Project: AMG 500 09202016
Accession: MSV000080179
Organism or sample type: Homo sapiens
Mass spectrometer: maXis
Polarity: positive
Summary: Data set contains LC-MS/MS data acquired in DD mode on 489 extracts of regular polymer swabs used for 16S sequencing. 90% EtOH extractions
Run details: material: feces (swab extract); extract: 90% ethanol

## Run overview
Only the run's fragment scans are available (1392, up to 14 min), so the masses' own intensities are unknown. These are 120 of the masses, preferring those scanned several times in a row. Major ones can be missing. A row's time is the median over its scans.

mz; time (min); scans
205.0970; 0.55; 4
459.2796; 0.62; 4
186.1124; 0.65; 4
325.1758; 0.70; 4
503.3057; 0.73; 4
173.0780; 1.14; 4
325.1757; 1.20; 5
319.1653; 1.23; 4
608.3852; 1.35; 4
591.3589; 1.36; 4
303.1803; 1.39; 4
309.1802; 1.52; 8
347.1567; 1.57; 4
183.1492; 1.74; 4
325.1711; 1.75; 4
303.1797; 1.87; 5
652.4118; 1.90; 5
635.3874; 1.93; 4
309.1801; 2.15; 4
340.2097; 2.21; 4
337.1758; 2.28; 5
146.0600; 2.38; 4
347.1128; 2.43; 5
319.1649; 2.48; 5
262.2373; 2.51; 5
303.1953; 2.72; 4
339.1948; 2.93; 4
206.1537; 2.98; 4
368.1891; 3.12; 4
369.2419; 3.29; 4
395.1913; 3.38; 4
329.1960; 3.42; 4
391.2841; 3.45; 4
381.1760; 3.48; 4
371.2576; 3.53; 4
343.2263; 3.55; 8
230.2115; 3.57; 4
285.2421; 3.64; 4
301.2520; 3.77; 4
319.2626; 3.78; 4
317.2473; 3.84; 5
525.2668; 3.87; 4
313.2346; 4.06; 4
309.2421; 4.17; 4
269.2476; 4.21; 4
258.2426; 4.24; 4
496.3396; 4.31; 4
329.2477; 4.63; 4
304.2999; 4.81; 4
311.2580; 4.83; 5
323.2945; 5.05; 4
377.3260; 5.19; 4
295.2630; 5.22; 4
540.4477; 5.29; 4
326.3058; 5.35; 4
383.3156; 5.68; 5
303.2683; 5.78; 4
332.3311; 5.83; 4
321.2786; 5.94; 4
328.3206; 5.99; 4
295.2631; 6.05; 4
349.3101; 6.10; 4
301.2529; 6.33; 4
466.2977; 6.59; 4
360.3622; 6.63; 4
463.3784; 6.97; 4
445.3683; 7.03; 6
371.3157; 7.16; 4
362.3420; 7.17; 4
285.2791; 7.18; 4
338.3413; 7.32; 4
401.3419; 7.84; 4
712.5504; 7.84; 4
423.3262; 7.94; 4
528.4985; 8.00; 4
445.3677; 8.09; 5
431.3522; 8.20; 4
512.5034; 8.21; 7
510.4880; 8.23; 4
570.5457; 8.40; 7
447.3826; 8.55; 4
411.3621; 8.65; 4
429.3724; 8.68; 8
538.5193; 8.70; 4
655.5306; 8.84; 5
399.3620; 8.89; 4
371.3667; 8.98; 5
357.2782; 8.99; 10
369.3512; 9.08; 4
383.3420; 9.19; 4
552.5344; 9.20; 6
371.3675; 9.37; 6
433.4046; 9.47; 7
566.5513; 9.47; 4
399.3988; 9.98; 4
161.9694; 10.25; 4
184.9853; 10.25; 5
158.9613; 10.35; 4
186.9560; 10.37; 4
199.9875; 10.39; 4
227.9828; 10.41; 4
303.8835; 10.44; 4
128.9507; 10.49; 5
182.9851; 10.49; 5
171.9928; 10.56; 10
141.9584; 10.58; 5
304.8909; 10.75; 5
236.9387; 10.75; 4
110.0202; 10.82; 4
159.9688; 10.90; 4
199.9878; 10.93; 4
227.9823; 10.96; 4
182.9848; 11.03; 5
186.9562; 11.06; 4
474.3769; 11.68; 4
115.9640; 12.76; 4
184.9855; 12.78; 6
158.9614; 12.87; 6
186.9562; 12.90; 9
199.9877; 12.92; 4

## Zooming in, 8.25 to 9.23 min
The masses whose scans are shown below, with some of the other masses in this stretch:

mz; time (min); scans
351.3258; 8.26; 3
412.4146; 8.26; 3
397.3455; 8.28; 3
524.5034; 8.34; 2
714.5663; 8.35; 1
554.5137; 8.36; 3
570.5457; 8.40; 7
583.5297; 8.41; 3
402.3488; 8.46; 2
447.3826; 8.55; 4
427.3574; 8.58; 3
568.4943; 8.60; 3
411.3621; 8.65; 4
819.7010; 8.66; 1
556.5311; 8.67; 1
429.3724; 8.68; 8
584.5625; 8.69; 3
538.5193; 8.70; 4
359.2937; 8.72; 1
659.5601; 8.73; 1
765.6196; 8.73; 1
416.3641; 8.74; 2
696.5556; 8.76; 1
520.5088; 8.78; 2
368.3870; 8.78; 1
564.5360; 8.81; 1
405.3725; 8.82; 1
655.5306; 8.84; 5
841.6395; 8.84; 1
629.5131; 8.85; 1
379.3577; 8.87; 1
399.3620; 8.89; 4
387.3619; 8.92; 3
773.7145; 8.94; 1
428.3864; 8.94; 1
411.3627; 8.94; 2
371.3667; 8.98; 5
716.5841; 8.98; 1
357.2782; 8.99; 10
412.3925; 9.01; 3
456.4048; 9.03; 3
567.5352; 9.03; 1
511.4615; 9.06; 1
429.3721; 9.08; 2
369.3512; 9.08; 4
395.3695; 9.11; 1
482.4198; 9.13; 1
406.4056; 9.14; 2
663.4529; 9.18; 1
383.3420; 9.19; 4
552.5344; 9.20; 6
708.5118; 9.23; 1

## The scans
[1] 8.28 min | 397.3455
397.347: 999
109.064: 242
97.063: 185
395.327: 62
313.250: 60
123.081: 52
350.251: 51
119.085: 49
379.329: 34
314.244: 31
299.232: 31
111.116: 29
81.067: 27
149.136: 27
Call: Composition C28H45O+; not identified further. A better scan would help confirm this.

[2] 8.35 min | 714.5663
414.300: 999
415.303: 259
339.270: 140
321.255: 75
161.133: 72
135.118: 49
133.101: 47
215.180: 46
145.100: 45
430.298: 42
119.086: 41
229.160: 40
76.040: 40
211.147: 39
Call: Ion C44H76NO6+, likely [M+H]+ of C44H75NO6; structure open. Class: Steroids and steroid derivatives.
Peaks: 119.086 C9H11+; 133.101 C10H13+; 135.118 C10H15+; 145.100 C11H13+; 161.133 C12H17+; 215.180 C16H23+; 414.300 C26H40NO3+
Chance of each structure for C44H75NO6 [M+H]+: CCCCCCCCC=CCCCCCCCC(=O)OC1CCC2(C)C(CCC3C2CC(O)C2(C)C(C(C)CCC(=O)NCC(=O)O)CCC32)C1 (in silico) (10%); CCCCCCCCC=CCCCCCCCC(=O)OC1CC2C(CCC3CC(O)CCC32C)C2CCC(C(C)CCC(=O)NCC(=O)O)C12C (in silico) (3%); none of these (87%)

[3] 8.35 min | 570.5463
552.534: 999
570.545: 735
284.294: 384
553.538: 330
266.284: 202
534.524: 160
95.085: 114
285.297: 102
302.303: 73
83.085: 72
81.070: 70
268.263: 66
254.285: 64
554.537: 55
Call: Tentatively the lipid Cer 35:0;O3 (C35H71NO4, [M+H]+).
Peaks: 81.070 C6H9+; 83.085 C6H11+; 95.085 C7H11+; 266.284 C18H36N+; 268.263 C17H34NO+; 284.294 C18H38NO+; 534.524 C35H68NO2+ loss of 2 H2O; 552.534 C35H70NO3+ loss of H2O; 570.545 precursor

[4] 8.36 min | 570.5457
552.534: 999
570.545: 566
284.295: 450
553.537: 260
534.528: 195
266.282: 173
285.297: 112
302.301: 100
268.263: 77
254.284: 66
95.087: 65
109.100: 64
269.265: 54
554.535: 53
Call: Ion formula probably C35H72NO4+. A better scan would help confirm this.
Peaks: 109.100 C8H13+; 254.284 C17H36N+; 268.263 C17H34NO+; 284.295 C18H38NO+; 552.534 C35H70NO3+ loss of H2O; 570.545 precursor

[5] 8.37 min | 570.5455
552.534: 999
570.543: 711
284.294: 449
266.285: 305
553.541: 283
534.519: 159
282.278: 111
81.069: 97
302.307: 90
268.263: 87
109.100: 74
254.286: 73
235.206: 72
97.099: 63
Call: Tentatively the lipid Cer 35:0;O3 (C35H71NO4, [M+H]+).
Peaks: 81.069 C6H9+; 109.100 C8H13+; 235.206 C16H27O+; 268.263 C17H34NO+; 282.278 C18H36NO+; 284.294 C18H38NO+; 552.534 C35H70NO3+ loss of H2O; 570.543 precursor

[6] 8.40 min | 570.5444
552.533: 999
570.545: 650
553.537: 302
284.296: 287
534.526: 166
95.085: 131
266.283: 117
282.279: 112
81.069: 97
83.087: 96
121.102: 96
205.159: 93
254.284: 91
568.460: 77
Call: Lipid Cer 35:0;O3 (C35H71NO4, [M+H]+); chains and positions are not fixed.
Peaks: 81.069 C6H9+; 95.085 C7H11+; 205.159 C14H21O+; 254.284 C17H36N+; 266.283 C18H36N+; 282.279 C18H36NO+; 534.526 C35H68NO2+ loss of 2 H2O; 552.533 C35H70NO3+ loss of H2O; 570.545 precursor

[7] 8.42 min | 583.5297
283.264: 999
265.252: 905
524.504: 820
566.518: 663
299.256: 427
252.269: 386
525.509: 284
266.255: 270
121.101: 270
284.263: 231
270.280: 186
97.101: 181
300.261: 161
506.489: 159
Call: Ion C36H71O5+, likely [M+H]+ of C36H70O5; structure open.

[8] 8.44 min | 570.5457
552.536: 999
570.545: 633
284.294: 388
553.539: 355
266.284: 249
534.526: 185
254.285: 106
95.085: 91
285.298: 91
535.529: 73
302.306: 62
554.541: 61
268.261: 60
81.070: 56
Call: Tentatively the lipid Cer 35:0;O3 (C35H71NO4, [M+H]+).
Peaks: 81.070 C6H9+; 95.085 C7H11+; 266.284 C18H36N+; 284.294 C18H38NO+; 302.306 C18H40NO2+; 534.526 C35H68NO2+ loss of 2 H2O; 552.536 C35H70NO3+ loss of H2O; 570.545 precursor

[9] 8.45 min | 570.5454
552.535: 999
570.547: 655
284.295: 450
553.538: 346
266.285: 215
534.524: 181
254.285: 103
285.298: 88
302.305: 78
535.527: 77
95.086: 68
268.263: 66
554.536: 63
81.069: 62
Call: Tentatively the lipid Cer 35:0;O3 (C35H71NO4, [M+H]+).
Peaks: 81.069 C6H9+; 95.086 C7H11+; 254.285 C17H36N+; 268.263 C17H34NO+; 284.295 C18H38NO+; 302.305 C18H40NO2+; 534.524 C35H68NO2+ loss of 2 H2O; 552.535 C35H70NO3+ loss of H2O; 570.547 precursor

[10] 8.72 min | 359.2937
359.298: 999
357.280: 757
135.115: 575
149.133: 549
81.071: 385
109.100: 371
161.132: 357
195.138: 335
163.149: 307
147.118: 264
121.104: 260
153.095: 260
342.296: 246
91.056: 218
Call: Small ions: 161.132 C12H17+, 149.133 C11H17+. No formula scored well. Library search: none.

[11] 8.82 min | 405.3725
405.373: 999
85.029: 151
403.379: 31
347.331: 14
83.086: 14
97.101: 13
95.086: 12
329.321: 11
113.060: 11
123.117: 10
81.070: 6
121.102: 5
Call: Composition C27H49O2+; not identified further.
Peaks: 81.070 C6H9+; 83.086 C6H11+; 85.029 C4H5O2+; 97.101 C7H13+; 113.060 C6H9O2+; 123.117 C9H15+; 329.321 C24H41+ loss of C3H8O2; 347.331 C24H43O+ loss of C3H6O; 405.373 precursor

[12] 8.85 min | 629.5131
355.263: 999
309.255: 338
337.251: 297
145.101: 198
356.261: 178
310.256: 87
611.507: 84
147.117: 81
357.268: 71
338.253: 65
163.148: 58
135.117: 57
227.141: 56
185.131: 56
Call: Small ions: 163.148 C12H19+, 147.117 C11H15+, 145.101 C11H13+. No formula scored well. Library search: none.

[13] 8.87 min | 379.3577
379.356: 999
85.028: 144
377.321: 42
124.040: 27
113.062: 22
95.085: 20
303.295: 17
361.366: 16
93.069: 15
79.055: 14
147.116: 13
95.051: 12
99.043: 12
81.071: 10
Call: Small ions: 124.040 C6H6NO2+, 95.085 C7H11+, 85.028 C4H5O2+. No formula scored well. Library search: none.

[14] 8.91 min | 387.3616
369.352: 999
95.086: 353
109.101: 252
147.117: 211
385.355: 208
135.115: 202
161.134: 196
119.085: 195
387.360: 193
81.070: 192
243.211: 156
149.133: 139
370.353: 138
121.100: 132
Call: Composition C27H47O+; not identified further. Class: Steroids and steroid derivatives.
Peaks: 81.070 C6H9+; 95.086 C7H11+; 109.101 C8H13+; 119.085 C9H11+; 147.117 C11H15+; 243.211 C18H27+; 369.352 C27H45+ loss of H2O

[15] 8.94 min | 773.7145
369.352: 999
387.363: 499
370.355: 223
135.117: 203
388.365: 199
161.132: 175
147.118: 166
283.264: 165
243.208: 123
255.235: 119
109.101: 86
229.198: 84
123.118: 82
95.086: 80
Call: Composition C54H93O2+; not identified further.
Peaks: 95.086 C7H11+; 109.101 C8H13+; 135.117 C10H15+; 161.132 C12H17+; 283.264 C18H35O2+; 369.352 C27H45+; 387.363 C27H47O+

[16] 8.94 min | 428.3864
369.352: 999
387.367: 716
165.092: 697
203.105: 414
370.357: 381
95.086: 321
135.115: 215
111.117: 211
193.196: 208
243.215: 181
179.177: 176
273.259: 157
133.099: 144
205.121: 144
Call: Small ions: 111.117 C8H15+, 95.086 C7H11+. No formula scored well. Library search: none.

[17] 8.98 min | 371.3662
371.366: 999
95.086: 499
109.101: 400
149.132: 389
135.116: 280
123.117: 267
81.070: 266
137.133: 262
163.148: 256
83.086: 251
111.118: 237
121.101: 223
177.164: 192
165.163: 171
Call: Composition C27H47+; not identified further. Class: Steroids and steroid derivatives.
Peaks: 81.070 C6H9+; 83.086 C6H11+; 95.086 C7H11+; 109.101 C8H13+; 111.118 C8H15+; 121.101 C9H13+; 123.117 C9H15+; 135.116 C10H15+; 149.132 C11H17+; 163.148 C12H19+; 165.163 C12H21+; 177.164 C13H21+; 371.366 precursor

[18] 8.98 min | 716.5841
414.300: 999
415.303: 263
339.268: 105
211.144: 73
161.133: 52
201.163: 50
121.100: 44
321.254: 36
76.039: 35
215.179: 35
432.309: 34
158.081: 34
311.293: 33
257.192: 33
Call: Ion C44H78NO6+, likely [M+H]+ of C44H77NO6; structure open. Class: Steroids and steroid derivatives.
Peaks: 161.133 C12H17+; 201.163 C15H21+; 339.268 C24H35O+; 414.300 C26H40NO3+
Chance of each structure for C44H77NO6 [M+H]+: CCCCCCCCCCCCCCCCCC(=O)OC1CCC2(C)C(CCC3C2CC(O)C2(C)C(C(C)CCC(=O)NCC(=O)O)CCC32)C1 (48%); none of these (52%)

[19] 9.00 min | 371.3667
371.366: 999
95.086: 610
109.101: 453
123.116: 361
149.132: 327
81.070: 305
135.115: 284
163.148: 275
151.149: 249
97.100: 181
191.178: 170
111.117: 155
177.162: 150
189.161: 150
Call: Composition C27H47+; not identified further. Class: Steroids and steroid derivatives.
Peaks: 81.070 C6H9+; 95.086 C7H11+; 97.100 C7H13+; 109.101 C8H13+; 111.117 C8H15+; 123.116 C9H15+; 149.132 C11H17+; 151.149 C11H19+; 163.148 C12H19+; 371.366 precursor

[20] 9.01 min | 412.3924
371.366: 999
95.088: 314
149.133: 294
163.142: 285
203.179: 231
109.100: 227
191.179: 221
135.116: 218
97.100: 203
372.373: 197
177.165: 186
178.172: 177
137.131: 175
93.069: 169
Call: Ion formula probably C29H50N+.
Peaks: 93.069 C7H9+; 109.100 C8H13+; 135.116 C10H15+; 137.131 C10H17+; 149.133 C11H17+; 191.179 C14H23+; 203.179 C15H23+; 371.366 C27H47+ loss of C2H3N

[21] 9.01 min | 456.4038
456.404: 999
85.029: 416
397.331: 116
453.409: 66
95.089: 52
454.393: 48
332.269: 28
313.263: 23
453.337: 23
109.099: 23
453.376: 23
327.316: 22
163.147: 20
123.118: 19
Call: Composition C27H54NO4+; not identified further.
Peaks: 85.029 C4H5O2+; 163.147 C12H19+; 397.331 C24H45O4+ loss of C3H9N; 456.404 precursor

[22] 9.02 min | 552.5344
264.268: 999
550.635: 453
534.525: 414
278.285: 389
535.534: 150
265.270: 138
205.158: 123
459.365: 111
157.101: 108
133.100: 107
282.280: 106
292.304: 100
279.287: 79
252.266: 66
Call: [M+H]+ of Cer 35:1;O2, C35H69NO3 (rule-based lipid annotation).
Peaks: 133.100 C10H13+; 157.101 C12H13+; 205.158 C14H21O+; 264.268 C18H34N+; 278.285 C19H36N+; 534.525 C35H68NO2+ loss of H2O

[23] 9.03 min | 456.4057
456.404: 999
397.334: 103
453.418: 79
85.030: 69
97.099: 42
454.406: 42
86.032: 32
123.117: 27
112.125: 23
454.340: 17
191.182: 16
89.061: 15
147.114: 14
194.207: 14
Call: Ion formula probably C27H54NO4+. A better scan would help confirm this.

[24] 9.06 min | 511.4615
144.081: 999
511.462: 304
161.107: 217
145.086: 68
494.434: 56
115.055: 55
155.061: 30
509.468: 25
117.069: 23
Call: C34H58N2O, seen as [M+H]+. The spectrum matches tryptamine-C24:0, C(CCCCCCCCCCC)CCCCCCCCCCCC(=O)NCCc1c[nH]c2ccccc12 (MSI level 2). The spectrum does not place double bonds or branches.
Peaks: 144.081 C10H10N+; 155.061 C10H7N2+; 161.107 C10H13N2+; 494.434 C34H56NO+ loss of NH3; 511.462 precursor

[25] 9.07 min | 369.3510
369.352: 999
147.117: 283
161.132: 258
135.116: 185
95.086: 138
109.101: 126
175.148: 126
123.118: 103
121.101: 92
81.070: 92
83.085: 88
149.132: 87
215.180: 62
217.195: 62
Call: Composition C27H45+; not identified further. Class: Steroids and steroid derivatives.
Peaks: 81.070 C6H9+; 83.085 C6H11+; 95.086 C7H11+; 109.101 C8H13+; 121.101 C9H13+; 135.116 C10H15+; 147.117 C11H15+; 149.132 C11H17+; 161.132 C12H17+; 175.148 C13H19+; 215.180 C16H23+; 217.195 C16H25+; 369.352 precursor

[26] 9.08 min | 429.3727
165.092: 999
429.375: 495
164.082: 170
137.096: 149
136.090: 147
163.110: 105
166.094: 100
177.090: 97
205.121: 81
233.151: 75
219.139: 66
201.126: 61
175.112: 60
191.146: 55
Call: Composition C29H49O2+; not identified further.
Peaks: 137.096 C9H13O+; 165.092 C10H13O2+; 175.112 C12H15O+; 201.126 C14H17O+; 429.375 precursor

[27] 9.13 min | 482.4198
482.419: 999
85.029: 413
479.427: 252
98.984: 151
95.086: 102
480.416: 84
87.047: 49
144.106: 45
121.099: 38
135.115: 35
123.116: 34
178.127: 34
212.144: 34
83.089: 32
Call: No formula scored well. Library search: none.

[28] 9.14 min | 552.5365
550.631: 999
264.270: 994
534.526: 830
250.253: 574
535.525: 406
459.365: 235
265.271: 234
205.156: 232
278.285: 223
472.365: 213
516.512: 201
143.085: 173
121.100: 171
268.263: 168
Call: [M+H]+ of Cer 35:1;O2, C35H69NO3 (rule-based lipid annotation).
Peaks: 121.100 C9H13+; 143.085 C11H11+; 250.253 C17H32N+; 268.263 C17H34NO+; 516.512 C35H66NO+ loss of 2 H2O

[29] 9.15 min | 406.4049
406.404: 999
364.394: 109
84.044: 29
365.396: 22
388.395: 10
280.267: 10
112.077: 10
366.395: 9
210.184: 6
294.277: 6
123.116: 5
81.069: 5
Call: Losses from the precursor: C2H2O to 364.394. Ranked ion formulas (unconfirmed): C27H52NO+ 0.91. The first would be C27H51NO as [M+H]+. Under C27H52NO+: peaks explained: 388.395 C27H50N+, 364.394 C25H50N+, 123.116 C9H15+, 84.044 C4H6NO+. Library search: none.

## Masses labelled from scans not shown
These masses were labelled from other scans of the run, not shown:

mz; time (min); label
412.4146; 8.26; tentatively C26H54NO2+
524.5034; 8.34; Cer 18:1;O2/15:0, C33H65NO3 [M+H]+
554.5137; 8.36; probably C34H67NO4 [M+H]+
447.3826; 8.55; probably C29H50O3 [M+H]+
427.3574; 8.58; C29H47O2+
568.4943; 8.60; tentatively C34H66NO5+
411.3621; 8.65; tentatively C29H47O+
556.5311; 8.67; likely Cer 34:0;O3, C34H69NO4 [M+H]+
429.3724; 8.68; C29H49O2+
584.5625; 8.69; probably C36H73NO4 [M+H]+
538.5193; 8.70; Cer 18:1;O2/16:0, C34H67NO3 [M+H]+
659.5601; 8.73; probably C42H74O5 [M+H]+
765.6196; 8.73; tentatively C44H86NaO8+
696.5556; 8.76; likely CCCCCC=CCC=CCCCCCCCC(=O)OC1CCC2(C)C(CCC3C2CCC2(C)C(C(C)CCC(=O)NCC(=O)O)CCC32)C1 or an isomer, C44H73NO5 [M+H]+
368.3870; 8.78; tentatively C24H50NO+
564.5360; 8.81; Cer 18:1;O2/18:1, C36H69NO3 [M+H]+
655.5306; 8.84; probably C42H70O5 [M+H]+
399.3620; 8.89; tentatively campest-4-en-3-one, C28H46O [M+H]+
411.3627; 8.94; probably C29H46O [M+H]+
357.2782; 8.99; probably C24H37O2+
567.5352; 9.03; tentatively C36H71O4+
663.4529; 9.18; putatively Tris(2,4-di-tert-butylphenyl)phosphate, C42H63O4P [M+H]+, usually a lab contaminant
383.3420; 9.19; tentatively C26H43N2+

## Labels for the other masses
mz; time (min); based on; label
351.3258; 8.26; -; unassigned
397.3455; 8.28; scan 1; probably C28H45O+
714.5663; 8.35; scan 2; probably C44H75NO6 [M+H]+
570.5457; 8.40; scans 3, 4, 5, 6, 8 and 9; Cer 35:0;O3, C35H71NO4 [M+H]+
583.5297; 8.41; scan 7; probably C36H70O5 [M+H]+
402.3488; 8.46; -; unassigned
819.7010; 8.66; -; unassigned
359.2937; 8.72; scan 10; unassigned
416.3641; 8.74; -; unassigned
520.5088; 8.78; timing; probably [M+H-H2O]+ of the molecule that gives 538.5193 (Cer 18:1;O2/16:0)
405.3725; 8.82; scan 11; C27H49O2+
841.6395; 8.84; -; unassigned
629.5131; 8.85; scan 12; unassigned
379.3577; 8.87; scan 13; unassigned
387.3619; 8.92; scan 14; C27H47O+
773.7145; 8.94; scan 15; C54H93O2+
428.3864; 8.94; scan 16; unassigned
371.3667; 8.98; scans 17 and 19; C27H47+
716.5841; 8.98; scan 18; probably C44H77NO6 [M+H]+
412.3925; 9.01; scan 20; tentatively C29H50N+
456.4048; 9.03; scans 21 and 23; C27H54NO4+
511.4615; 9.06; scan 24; putatively tryptamine-C24:0 or an isomer, C34H58N2O [M+H]+
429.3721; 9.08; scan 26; C29H49O2+
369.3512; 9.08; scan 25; C27H45+
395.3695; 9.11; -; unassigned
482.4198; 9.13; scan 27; unassigned
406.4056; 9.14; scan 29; unassigned
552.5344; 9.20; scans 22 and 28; Cer 35:1;O2, C35H69NO3 [M+H]+
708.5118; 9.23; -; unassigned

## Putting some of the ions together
- At 8.70 min, 2 masses probably come from one molecule, Cer 18:1;O2/16:0 (C34H67NO3): 538.5193 [M+H]+ and 520.5088 [M+H-H2O]+.